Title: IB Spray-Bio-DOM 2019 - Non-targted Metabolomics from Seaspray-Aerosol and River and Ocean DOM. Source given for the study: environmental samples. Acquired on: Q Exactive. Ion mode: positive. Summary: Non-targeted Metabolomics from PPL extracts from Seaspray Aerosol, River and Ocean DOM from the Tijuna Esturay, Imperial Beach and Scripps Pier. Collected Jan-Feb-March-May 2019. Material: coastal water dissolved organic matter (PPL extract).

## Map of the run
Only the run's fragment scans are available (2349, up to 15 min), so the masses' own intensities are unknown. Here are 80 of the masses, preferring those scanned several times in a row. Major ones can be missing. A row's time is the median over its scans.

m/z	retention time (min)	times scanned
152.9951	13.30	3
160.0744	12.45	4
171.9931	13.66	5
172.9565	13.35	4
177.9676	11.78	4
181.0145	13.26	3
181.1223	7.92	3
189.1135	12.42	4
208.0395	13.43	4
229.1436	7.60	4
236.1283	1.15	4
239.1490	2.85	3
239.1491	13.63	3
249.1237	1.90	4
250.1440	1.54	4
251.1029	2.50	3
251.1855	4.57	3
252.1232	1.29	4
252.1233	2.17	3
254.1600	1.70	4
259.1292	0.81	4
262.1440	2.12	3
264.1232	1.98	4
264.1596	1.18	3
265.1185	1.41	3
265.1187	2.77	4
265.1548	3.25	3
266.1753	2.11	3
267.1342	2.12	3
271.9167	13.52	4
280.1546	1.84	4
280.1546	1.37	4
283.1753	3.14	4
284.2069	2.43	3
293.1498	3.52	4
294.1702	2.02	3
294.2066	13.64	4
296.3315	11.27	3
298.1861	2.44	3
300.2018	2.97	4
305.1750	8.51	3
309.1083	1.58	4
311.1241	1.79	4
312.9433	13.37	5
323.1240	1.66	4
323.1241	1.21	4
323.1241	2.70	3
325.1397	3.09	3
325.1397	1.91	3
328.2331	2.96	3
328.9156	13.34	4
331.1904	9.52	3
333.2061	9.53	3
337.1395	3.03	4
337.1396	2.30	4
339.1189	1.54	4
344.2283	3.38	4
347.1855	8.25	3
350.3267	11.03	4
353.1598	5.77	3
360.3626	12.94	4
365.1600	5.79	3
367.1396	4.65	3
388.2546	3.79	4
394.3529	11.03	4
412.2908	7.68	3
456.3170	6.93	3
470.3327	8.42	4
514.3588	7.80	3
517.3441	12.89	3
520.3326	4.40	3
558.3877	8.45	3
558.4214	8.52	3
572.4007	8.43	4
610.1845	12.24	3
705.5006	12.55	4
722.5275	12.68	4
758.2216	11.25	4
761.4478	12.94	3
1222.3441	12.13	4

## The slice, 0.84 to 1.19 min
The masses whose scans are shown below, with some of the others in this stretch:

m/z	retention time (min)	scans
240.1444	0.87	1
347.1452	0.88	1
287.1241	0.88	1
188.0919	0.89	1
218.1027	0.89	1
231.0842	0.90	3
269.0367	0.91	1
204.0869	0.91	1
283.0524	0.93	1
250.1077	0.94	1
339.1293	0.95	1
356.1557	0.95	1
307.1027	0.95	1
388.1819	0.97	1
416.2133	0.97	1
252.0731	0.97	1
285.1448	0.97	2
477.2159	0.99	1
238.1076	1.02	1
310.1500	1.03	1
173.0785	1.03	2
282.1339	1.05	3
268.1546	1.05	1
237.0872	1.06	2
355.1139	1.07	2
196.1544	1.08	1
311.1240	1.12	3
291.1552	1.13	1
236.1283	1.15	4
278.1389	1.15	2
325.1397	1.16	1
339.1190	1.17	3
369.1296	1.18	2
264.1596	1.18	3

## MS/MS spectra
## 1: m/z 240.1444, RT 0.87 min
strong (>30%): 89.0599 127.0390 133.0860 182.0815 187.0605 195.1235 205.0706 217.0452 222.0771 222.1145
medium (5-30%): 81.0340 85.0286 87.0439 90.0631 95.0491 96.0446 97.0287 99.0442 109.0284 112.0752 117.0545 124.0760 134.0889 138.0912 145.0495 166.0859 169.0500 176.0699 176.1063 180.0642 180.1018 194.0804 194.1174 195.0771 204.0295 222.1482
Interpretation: Best ion formula, uncertain: C9H22NO6+. The call may need more than this one scan. (p = 0.80).
Annotated peaks: 195.1235 C8H19O5+ (loss of CH3NO); 145.0495 C6H9O4+; 133.0860 C6H13O3+; 127.0390 C6H7O3+; 117.0545 C5H9O3+; 109.0284 C6H5O2+; 99.0442 C5H7O2+; 97.0287 C5H5O2+; 95.0491 C6H7O+; 89.0599 C4H9O2+; 87.0439 C4H7O2+; 85.0286 C4H5O2+; 81.0340 C5H5O+

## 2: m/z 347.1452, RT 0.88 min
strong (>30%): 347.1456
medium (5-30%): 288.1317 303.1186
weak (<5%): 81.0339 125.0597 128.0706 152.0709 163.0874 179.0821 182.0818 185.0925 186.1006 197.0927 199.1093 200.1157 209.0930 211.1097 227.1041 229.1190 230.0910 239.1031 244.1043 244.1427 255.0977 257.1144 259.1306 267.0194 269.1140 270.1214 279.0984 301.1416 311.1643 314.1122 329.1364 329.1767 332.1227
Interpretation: Tentatively Porphyra-334, COC1=C(NC(C(=O)O)C(C)O)CC(O)(CO)CC1=NCC(=O)O or a related isomer (C14H22N2O8, [M+H]+). (p = 0.53).
Annotated peaks: 347.1456 C14H23N2O8+ precursor; 332.1227 C13H20N2O8+•; 303.1186 C12H19N2O7+ (loss of C2H4O); 288.1317 C12H20N2O6+•; 279.0984 C13H15N2O5+; 270.1214 C12H18N2O5+•; 269.1140 C12H17N2O5+ (loss of C2H6O3); 257.1144 C11H17N2O5+ (loss of C3H6O3); 255.0977 C11H15N2O5+ (loss of C3H8O3); 239.1031 C11H15N2O4+; 229.1190 C10H17N2O4+; 209.0930 C10H13N2O3+; 197.0927 C9H13N2O3+; 185.0925 C8H13N2O3+; 182.0818 C9H12NO3+; 179.0821 C9H11N2O2+; 163.0874 C9H11N2O+; 152.0709 C8H10NO2+; 128.0706 C6H10NO2+; 125.0597 C7H9O2+; 81.0339 C5H5O+
Ranked candidates for C14H22N2O8 [M+H]+: Porphyra-334, COC1=C(NC(C(=O)O)C(C)O)CC(O)(CO)CC1=NCC(=O)O 31%; other 69%

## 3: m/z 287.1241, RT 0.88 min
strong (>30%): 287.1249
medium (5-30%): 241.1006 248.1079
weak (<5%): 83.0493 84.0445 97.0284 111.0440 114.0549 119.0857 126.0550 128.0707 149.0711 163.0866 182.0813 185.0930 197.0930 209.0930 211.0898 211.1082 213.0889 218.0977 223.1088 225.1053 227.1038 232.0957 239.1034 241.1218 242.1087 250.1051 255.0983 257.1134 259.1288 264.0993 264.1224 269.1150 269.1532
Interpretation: Best ion formula, uncertain: C12H19N2O6+. This ion alone may not settle the call. (p = 0.65).
Annotated peaks: 287.1249 C12H19N2O6+ precursor; 259.1288 C11H19N2O5+ (loss of CO); 257.1134 C11H17N2O5+ (loss of CH2O); 255.0983 C11H15N2O5+ (loss of CH4O); 239.1034 C11H15N2O4+ (loss of CH4O2); 227.1038 C10H15N2O4+ (loss of C2H4O2); 223.1088 C11H15N2O3+ (loss of CH2O2 + H2O); 211.1082 C10H15N2O3+ (loss of C2H4O3); 209.0930 C10H13N2O3+ (loss of C2H6O3); 197.0930 C9H13N2O3+ (loss of C3H6O3); 185.0930 C8H13N2O3+; 182.0813 C9H12NO3+; 163.0866 C9H11N2O+; 149.0711 C8H9N2O+; 128.0707 C6H10NO2+; 126.0550 C6H8NO2+; 119.0857 C9H11+; 114.0549 C5H8NO2+; 111.0440 C6H7O2+; 97.0284 C5H5O2+; 84.0445 C4H6NO+; 83.0493 C5H7O+

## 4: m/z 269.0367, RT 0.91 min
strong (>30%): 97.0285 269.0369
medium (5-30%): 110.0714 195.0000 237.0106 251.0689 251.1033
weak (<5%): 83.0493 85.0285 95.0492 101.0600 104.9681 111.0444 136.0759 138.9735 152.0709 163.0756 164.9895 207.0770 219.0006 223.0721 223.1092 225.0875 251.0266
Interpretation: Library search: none. Candidate ion formulas, none certain: C16H10ClO2+, score 0.80. Neutral losses: CH4O to 237.0106.

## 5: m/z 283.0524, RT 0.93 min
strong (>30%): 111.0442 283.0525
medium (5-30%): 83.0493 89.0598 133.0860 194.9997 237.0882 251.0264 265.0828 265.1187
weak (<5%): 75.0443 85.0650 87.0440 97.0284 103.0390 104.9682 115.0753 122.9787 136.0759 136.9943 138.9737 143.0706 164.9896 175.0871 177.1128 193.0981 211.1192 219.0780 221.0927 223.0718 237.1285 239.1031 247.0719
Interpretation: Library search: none. Candidate ion formulas, none certain: C17H12ClO2+, score 0.16. Small ions: 89.0598 C4H9O2+, 83.0493 C5H7O+. Often a marker: 89.0598 (polyethylene glycol unit); isomers are possible.

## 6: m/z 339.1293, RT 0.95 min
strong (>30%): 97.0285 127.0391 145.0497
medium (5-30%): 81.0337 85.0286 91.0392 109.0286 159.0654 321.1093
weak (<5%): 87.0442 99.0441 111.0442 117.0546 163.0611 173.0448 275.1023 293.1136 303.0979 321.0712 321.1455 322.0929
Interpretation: Best ion formula, uncertain: C13H23O10+. (p = 0.56).
Annotated peaks: 163.0611 C6H11O5+; 159.0654 C7H11O4+; 145.0497 C6H9O4+; 127.0391 C6H7O3+; 109.0286 C6H5O2+; 99.0441 C5H7O2+; 97.0285 C5H5O2+; 91.0392 C3H7O3+; 85.0286 C4H5O2+; 81.0337 C5H5O+
Ranked candidates for C13H22O10 [M+H]+: COC1C(O)OC2COC1C2OC1OC(CO)C(O)C(O)C1O 4%; COC1OC2COC(C1O)C2OC1OC(CO)C(O)C(O)C1O 4%; OCC1OC(OC2C3CCOC(O3)C(O)C2O)C(O)C(O)C1O 3%; other 89%

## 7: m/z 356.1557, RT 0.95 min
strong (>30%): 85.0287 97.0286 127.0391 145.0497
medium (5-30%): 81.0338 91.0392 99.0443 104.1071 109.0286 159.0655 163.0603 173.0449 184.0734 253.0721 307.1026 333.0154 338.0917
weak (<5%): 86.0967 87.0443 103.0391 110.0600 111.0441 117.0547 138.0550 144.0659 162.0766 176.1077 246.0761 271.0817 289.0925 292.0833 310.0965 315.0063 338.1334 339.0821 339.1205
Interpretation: Best ion formula, uncertain: C13H26NO10+. (p = 0.54).
Annotated peaks: 307.1026 C12H19O9+; 173.0449 C7H9O5+; 163.0603 C6H11O5+; 159.0655 C7H11O4+; 145.0497 C6H9O4+; 127.0391 C6H7O3+; 109.0286 C6H5O2+; 99.0443 C5H7O2+; 97.0286 C5H5O2+; 91.0392 C3H7O3+; 85.0287 C4H5O2+; 81.0338 C5H5O+
Ranked candidates for C13H22O10 [M+NH4]+: COC1OC2COC(C1O)C2OC1OC(CO)C(O)C(O)C1O 13%; COC1OC(CO)C(O)C(OC2OC3COC(C3O)C2O)C1O 9%; COC1OC(COC2OC3COC(C3O)C2O)C(O)C(O)C1O 3%; COC1C(CO)OC(OC2C3COC(O3)C(O)C2O)C(O)C1O 3%; other 72%

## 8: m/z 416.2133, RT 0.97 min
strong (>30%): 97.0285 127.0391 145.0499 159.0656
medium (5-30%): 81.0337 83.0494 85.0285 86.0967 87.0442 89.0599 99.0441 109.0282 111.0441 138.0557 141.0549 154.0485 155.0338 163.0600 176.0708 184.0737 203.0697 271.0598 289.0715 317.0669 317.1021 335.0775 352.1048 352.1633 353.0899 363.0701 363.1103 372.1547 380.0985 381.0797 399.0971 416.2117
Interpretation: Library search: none. No formula scored well. Small ions: 163.0600 C6H11O5+, 159.0656 C7H11O4+, 155.0338 C7H7O4+, 145.0499 C6H9O4+, 141.0549 C7H9O3+, 127.0391 C6H7O3+, 111.0441 C6H7O2+, 109.0282 C6H5O2+, 99.0441 C5H7O2+, 97.0285 C5H5O2+, 89.0599 C4H9O2+, 87.0442 C4H7O2+, 86.0967 C5H12N+, 85.0285 C4H5O2+, 83.0494 C5H7O+, 81.0337 C5H5O+.

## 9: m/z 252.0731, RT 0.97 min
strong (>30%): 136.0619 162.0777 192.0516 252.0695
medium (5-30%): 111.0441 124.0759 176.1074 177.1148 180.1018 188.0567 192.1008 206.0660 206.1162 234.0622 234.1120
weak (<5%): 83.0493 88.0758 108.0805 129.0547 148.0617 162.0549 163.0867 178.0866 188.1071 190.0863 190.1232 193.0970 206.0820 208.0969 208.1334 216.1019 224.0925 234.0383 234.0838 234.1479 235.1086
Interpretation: Tentatively 2-(9H-purin-6-ylamino)butanedioic acid, O=C(O)CC(Nc1ncnc2[nH]cnc12)C(=O)O (C9H9N5O4, [M+H]+). (p = 0.69).
Annotated peaks: 234.0622 C9H8N5O3+ (loss of H2O); 192.0516 C7H6N5O2+ (loss of C2H4O2); 188.0567 C8H6N5O+ (loss of CH2O2 + H2O); 162.0777 C7H8N5+ (loss of C2H2O4); 148.0617 C6H6N5+; 136.0619 C5H6N5+; 129.0547 C6H9O3+; 124.0759 C7H10NO+; 111.0441 C6H7O2+
Ranked candidates for C9H9N5O4 [M+H]+: 2-(9H-purin-6-ylamino)butanedioic acid, O=C(O)CC(Nc1ncnc2[nH]cnc12)C(=O)O 69%; other 31%

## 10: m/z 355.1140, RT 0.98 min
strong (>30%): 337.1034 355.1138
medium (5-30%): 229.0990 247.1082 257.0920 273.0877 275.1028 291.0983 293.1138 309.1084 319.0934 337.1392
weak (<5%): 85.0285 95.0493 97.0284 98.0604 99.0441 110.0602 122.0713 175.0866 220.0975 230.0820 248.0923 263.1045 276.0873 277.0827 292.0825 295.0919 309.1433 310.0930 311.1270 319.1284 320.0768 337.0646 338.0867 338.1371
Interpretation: C15H19N2O8+; most likely C15H18N2O8 as [M+H]+. No structure assigned. (p = 0.88).
Annotated peaks: 355.1138 C15H19N2O8+ precursor; 338.0867 C15H16NO8+ (loss of NH3); 337.1034 C15H17N2O7+ (loss of H2O); 319.0934 C15H15N2O6+ (loss of 2 H2O); 309.1084 C14H17N2O6+ (loss of CH2O2); 293.1138 C14H17N2O5+ (loss of CH2O3); 292.0825 C14H14NO6+ (loss of CH5NO2); 291.0983 C14H15N2O5+ (loss of CH2O2 + H2O); 277.0827 C13H13N2O5+ (loss of C2H6O3); 275.1028 C14H15N2O4+ (loss of CH4O4); 273.0877 C14H13N2O4+; 257.0920 C14H13N2O3+; 247.1082 C13H15N2O3+
Ranked candidates for C15H18N2O8 [M+H]+: O=C(O)CCCC(NC=CC1=CC(C(=O)O)=NC(C(=O)O)C1)C(=O)O (in silico) 8%; Nc1c(CC(=O)O)c(N)c(CC(=O)O)c(CC(=O)O)c1CCC(=O)O 4%; Nc1c(CCC(=O)O)c(CC(=O)O)c(N)c(CC(=O)O)c1CC(=O)O 3%; other 85%

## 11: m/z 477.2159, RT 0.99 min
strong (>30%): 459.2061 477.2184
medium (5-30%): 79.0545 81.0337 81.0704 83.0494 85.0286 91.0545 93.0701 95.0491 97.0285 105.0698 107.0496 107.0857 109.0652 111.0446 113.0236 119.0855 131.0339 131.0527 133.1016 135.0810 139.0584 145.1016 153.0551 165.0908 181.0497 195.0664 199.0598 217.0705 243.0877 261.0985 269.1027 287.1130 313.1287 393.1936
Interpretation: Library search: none. Candidate ion formulas, none certain: C22H37O9S+, score 0.18. Neutral losses: H2O to 459.2061. Small ions: 153.0551 C8H9O3+, 145.1016 C11H13+, 135.0810 C9H11O+, 133.1016 C10H13+, 131.0339 C5H7O4+, 119.0855 C9H11+, 113.0236 C5H5O3+, 111.0446 C6H7O2+, 109.0652 C7H9O+, 107.0857 C8H11+, 107.0496 C7H7O+, 105.0698 C8H9+, 97.0285 C5H5O2+, 95.0491 C6H7O+, 93.0701 C7H9+, 91.0545 C7H7+, 85.0286 C4H5O2+, 83.0494 C5H7O+, 81.0704 C6H9+, 81.0337 C5H5O+, 79.0545 C6H7+. Often a marker: 91.0545 (benzyl or tropylium); isomers are possible.

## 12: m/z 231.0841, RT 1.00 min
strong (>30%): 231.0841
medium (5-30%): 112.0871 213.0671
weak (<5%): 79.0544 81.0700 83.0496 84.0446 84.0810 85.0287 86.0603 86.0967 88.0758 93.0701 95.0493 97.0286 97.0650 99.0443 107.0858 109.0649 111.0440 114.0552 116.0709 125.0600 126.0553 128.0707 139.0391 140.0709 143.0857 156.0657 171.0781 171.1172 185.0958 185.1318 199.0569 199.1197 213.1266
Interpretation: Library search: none. No formula scored well. Neutral losses: CH4O to 199.0569. Small ions: 171.1172 C13H15+, 156.0657 C7H10NO3+, 143.0857 C11H11+, 140.0709 C7H10NO2+, 128.0707 C6H10NO2+, 126.0553 C6H8NO2+, 114.0552 C5H8NO2+, 112.0871 C5H10N3+, 107.0858 C8H11+, 95.0493 C6H7O+, 93.0701 C7H9+, 88.0758 C4H10NO+, 86.0603 C4H8NO+, 84.0810 C5H10N+, 84.0446 C4H6NO+, 81.0700 C6H9+, 79.0544 C6H7+. Often a marker: 84.0810 (lysine or pipecolate immonium), 84.0446 (glutamate or glutamine fragment); isomers are possible.

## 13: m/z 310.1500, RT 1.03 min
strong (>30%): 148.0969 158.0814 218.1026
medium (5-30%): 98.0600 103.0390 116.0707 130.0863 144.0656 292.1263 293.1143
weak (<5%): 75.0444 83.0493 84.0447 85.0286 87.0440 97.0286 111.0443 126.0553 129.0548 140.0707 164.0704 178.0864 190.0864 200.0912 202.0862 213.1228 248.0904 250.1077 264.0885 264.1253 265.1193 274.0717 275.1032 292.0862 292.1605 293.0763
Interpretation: C12H24NO8+; most likely C12H23NO8 as [M+H]+. No structure assigned. (p = 0.90).
Annotated peaks: 218.1026 C9H16NO5+ (loss of C3H8O3); 158.0814 C7H12NO3+; 148.0969 C6H14NO3+; 144.0656 C6H10NO3+; 130.0863 C6H12NO2+; 116.0707 C5H10NO2+; 103.0390 C4H7O3+; 98.0600 C5H8NO+; 87.0440 C4H7O2+; 85.0286 C4H5O2+
Ranked candidates for C12H23NO8 [M+H]+: COC1OC(CC2(CO)NCC(O)C2O)C(O)C(O)C1O 7%; COC1OC(CN2CC(O)C(O)C2CO)C(O)C(O)C1O 5%; other 88%

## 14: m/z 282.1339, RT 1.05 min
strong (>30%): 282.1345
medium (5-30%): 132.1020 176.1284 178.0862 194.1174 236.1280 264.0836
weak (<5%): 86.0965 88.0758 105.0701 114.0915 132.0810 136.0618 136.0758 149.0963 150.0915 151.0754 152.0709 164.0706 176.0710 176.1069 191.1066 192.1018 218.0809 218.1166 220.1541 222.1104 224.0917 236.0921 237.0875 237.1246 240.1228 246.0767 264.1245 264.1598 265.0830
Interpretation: C14H20NO5+; most likely C14H19NO5 as [M+H]+. No structure assigned. (p = 0.90).
Annotated peaks: 282.1345 C14H20NO5+ precursor; 240.1228 C12H18NO4+ (loss of C2H2O); 236.1280 C13H18NO3+ (loss of CH2O2); 236.0921 C12H14NO4+ (loss of C2H6O); 224.0917 C11H14NO4+ (loss of C3H6O); 218.0809 C12H12NO3+; 194.1174 C11H16NO2+ (loss of C3H4O3); 192.1018 C11H14NO2+ (loss of C3H6O3); 191.1066 C12H15O2+ (loss of C2H5NO3); 178.0862 C10H12NO2+; 176.1069 C11H14NO+; 176.0710 C10H10NO2+; 164.0706 C9H10NO2+; 152.0709 C8H10NO2+; 151.0754 C9H11O2+; 150.0915 C9H12NO+; 149.0963 C10H13O+; 136.0758 C8H10NO+; 132.1020 C6H14NO2+; 132.0810 C9H10N+; 114.0915 C6H12NO+; 105.0701 C8H9+; 88.0758 C4H10NO+; 86.0965 C5H12N+
Ranked candidates for C14H19NO5 [M+H]+: CC(=O)CC(C)NC(Cc1ccc(O)c(O)c1)C(=O)O 22%; other 78%

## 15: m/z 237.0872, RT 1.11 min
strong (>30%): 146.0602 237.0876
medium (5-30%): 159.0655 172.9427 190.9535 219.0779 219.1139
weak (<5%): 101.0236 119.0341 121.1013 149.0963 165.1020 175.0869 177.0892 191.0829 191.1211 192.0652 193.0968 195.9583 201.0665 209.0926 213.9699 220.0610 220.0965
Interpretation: Ion formula C11H13N2O4+; adduct and structure open. (p = 0.99).
Annotated peaks: 237.0876 C11H13N2O4+ precursor; 201.0665 C11H9N2O2+ (loss of 2 H2O); 159.0655 C7H11O4+ (loss of C4H2N2); 146.0602 C9H8NO+ (loss of C2H5NO3)
Ranked candidates for C11H12N2O4 [M+H]+: 3-(3-hydroxy-2-oxo-2,3-dihydro-1H-indol-3-yl)-alanine, NC(CC1(O)C(=O)Nc2ccccc21)C(=O)O 34%; O=C(O)C(Cc1c[nH]c2ccc(O)cc12)NO 6%; Formylkynurenine, NC(CC(=O)c1ccccc1NC=O)C(=O)O 4%; other 56%

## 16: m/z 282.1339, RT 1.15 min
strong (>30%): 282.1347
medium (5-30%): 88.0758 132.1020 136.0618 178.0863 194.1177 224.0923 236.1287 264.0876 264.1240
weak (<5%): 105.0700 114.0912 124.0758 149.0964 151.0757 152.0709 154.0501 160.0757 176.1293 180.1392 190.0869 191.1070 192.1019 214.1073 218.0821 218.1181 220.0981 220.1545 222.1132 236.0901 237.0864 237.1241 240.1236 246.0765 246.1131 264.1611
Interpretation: C14H20NO5+; most likely C14H19NO5 as [M+H]+. No structure assigned. (p = 0.89).
Annotated peaks: 282.1347 C14H20NO5+ precursor; 264.1240 C14H18NO4+ (loss of H2O); 246.1131 C14H16NO3+ (loss of 2 H2O); 240.1236 C12H18NO4+ (loss of C2H2O); 236.1287 C13H18NO3+ (loss of CH2O2); 224.0923 C11H14NO4+ (loss of C3H6O); 222.1132 C12H16NO3+ (loss of C2H4O2); 218.1181 C13H16NO2+ (loss of CH2O2 + H2O); 218.0821 C12H12NO3+; 214.1073 C10H16NO4+ (loss of C4H4O); 194.1177 C11H16NO2+ (loss of C3H4O3); 192.1019 C11H14NO2+ (loss of C3H6O3); 191.1070 C12H15O2+ (loss of C2H5NO3); 190.0869 C11H12NO2+ (loss of C3H8O3); 180.1392 C11H18NO+; 178.0863 C10H12NO2+; 160.0757 C10H10NO+; 154.0501 C7H8NO3+; 152.0709 C8H10NO2+; 151.0757 C9H11O2+; 149.0964 C10H13O+; 132.1020 C6H14NO2+; 124.0758 C7H10NO+; 114.0912 C6H12NO+; 105.0700 C8H9+; 88.0758 C4H10NO+
Ranked candidates for C14H19NO5 [M+H]+: CC(=O)CC(C)NC(Cc1ccc(O)c(O)c1)C(=O)O 22%; other 78%

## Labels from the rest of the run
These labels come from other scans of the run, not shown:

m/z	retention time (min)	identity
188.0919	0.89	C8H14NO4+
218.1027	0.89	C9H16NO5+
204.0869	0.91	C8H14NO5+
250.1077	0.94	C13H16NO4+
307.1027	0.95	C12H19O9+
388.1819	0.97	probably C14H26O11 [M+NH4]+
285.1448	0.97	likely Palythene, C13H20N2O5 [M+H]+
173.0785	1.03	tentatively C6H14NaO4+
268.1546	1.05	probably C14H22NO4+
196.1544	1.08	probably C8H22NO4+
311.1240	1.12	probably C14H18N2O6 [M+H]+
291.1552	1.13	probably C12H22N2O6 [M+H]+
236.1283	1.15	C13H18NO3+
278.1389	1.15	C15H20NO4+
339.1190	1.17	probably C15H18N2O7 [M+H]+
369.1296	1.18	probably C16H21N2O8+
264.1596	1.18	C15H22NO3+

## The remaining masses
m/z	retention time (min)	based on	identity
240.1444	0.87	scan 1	tentatively C9H22NO6+
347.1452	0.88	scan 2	tentatively Porphyra-334 or an isomer, C14H22N2O8 [M+H]+
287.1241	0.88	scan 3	tentatively C12H19N2O6+
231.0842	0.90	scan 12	unknown
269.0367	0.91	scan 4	unknown
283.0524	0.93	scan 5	unknown
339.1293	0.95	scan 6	tentatively C13H23O10+
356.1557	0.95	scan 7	tentatively C13H26NO10+
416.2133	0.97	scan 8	unknown
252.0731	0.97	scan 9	tentatively 2-(9H-purin-6-ylamino)butanedioic acid, C9H9N5O4 [M+H]+
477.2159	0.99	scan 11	unknown
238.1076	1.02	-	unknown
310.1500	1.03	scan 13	probably C12H23NO8 [M+H]+
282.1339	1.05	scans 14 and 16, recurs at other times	probably C14H19NO5 [M+H]+ (perhaps background, or a peak's tail)
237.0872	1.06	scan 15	C11H13N2O4+
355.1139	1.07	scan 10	probably C15H18N2O8 [M+H]+
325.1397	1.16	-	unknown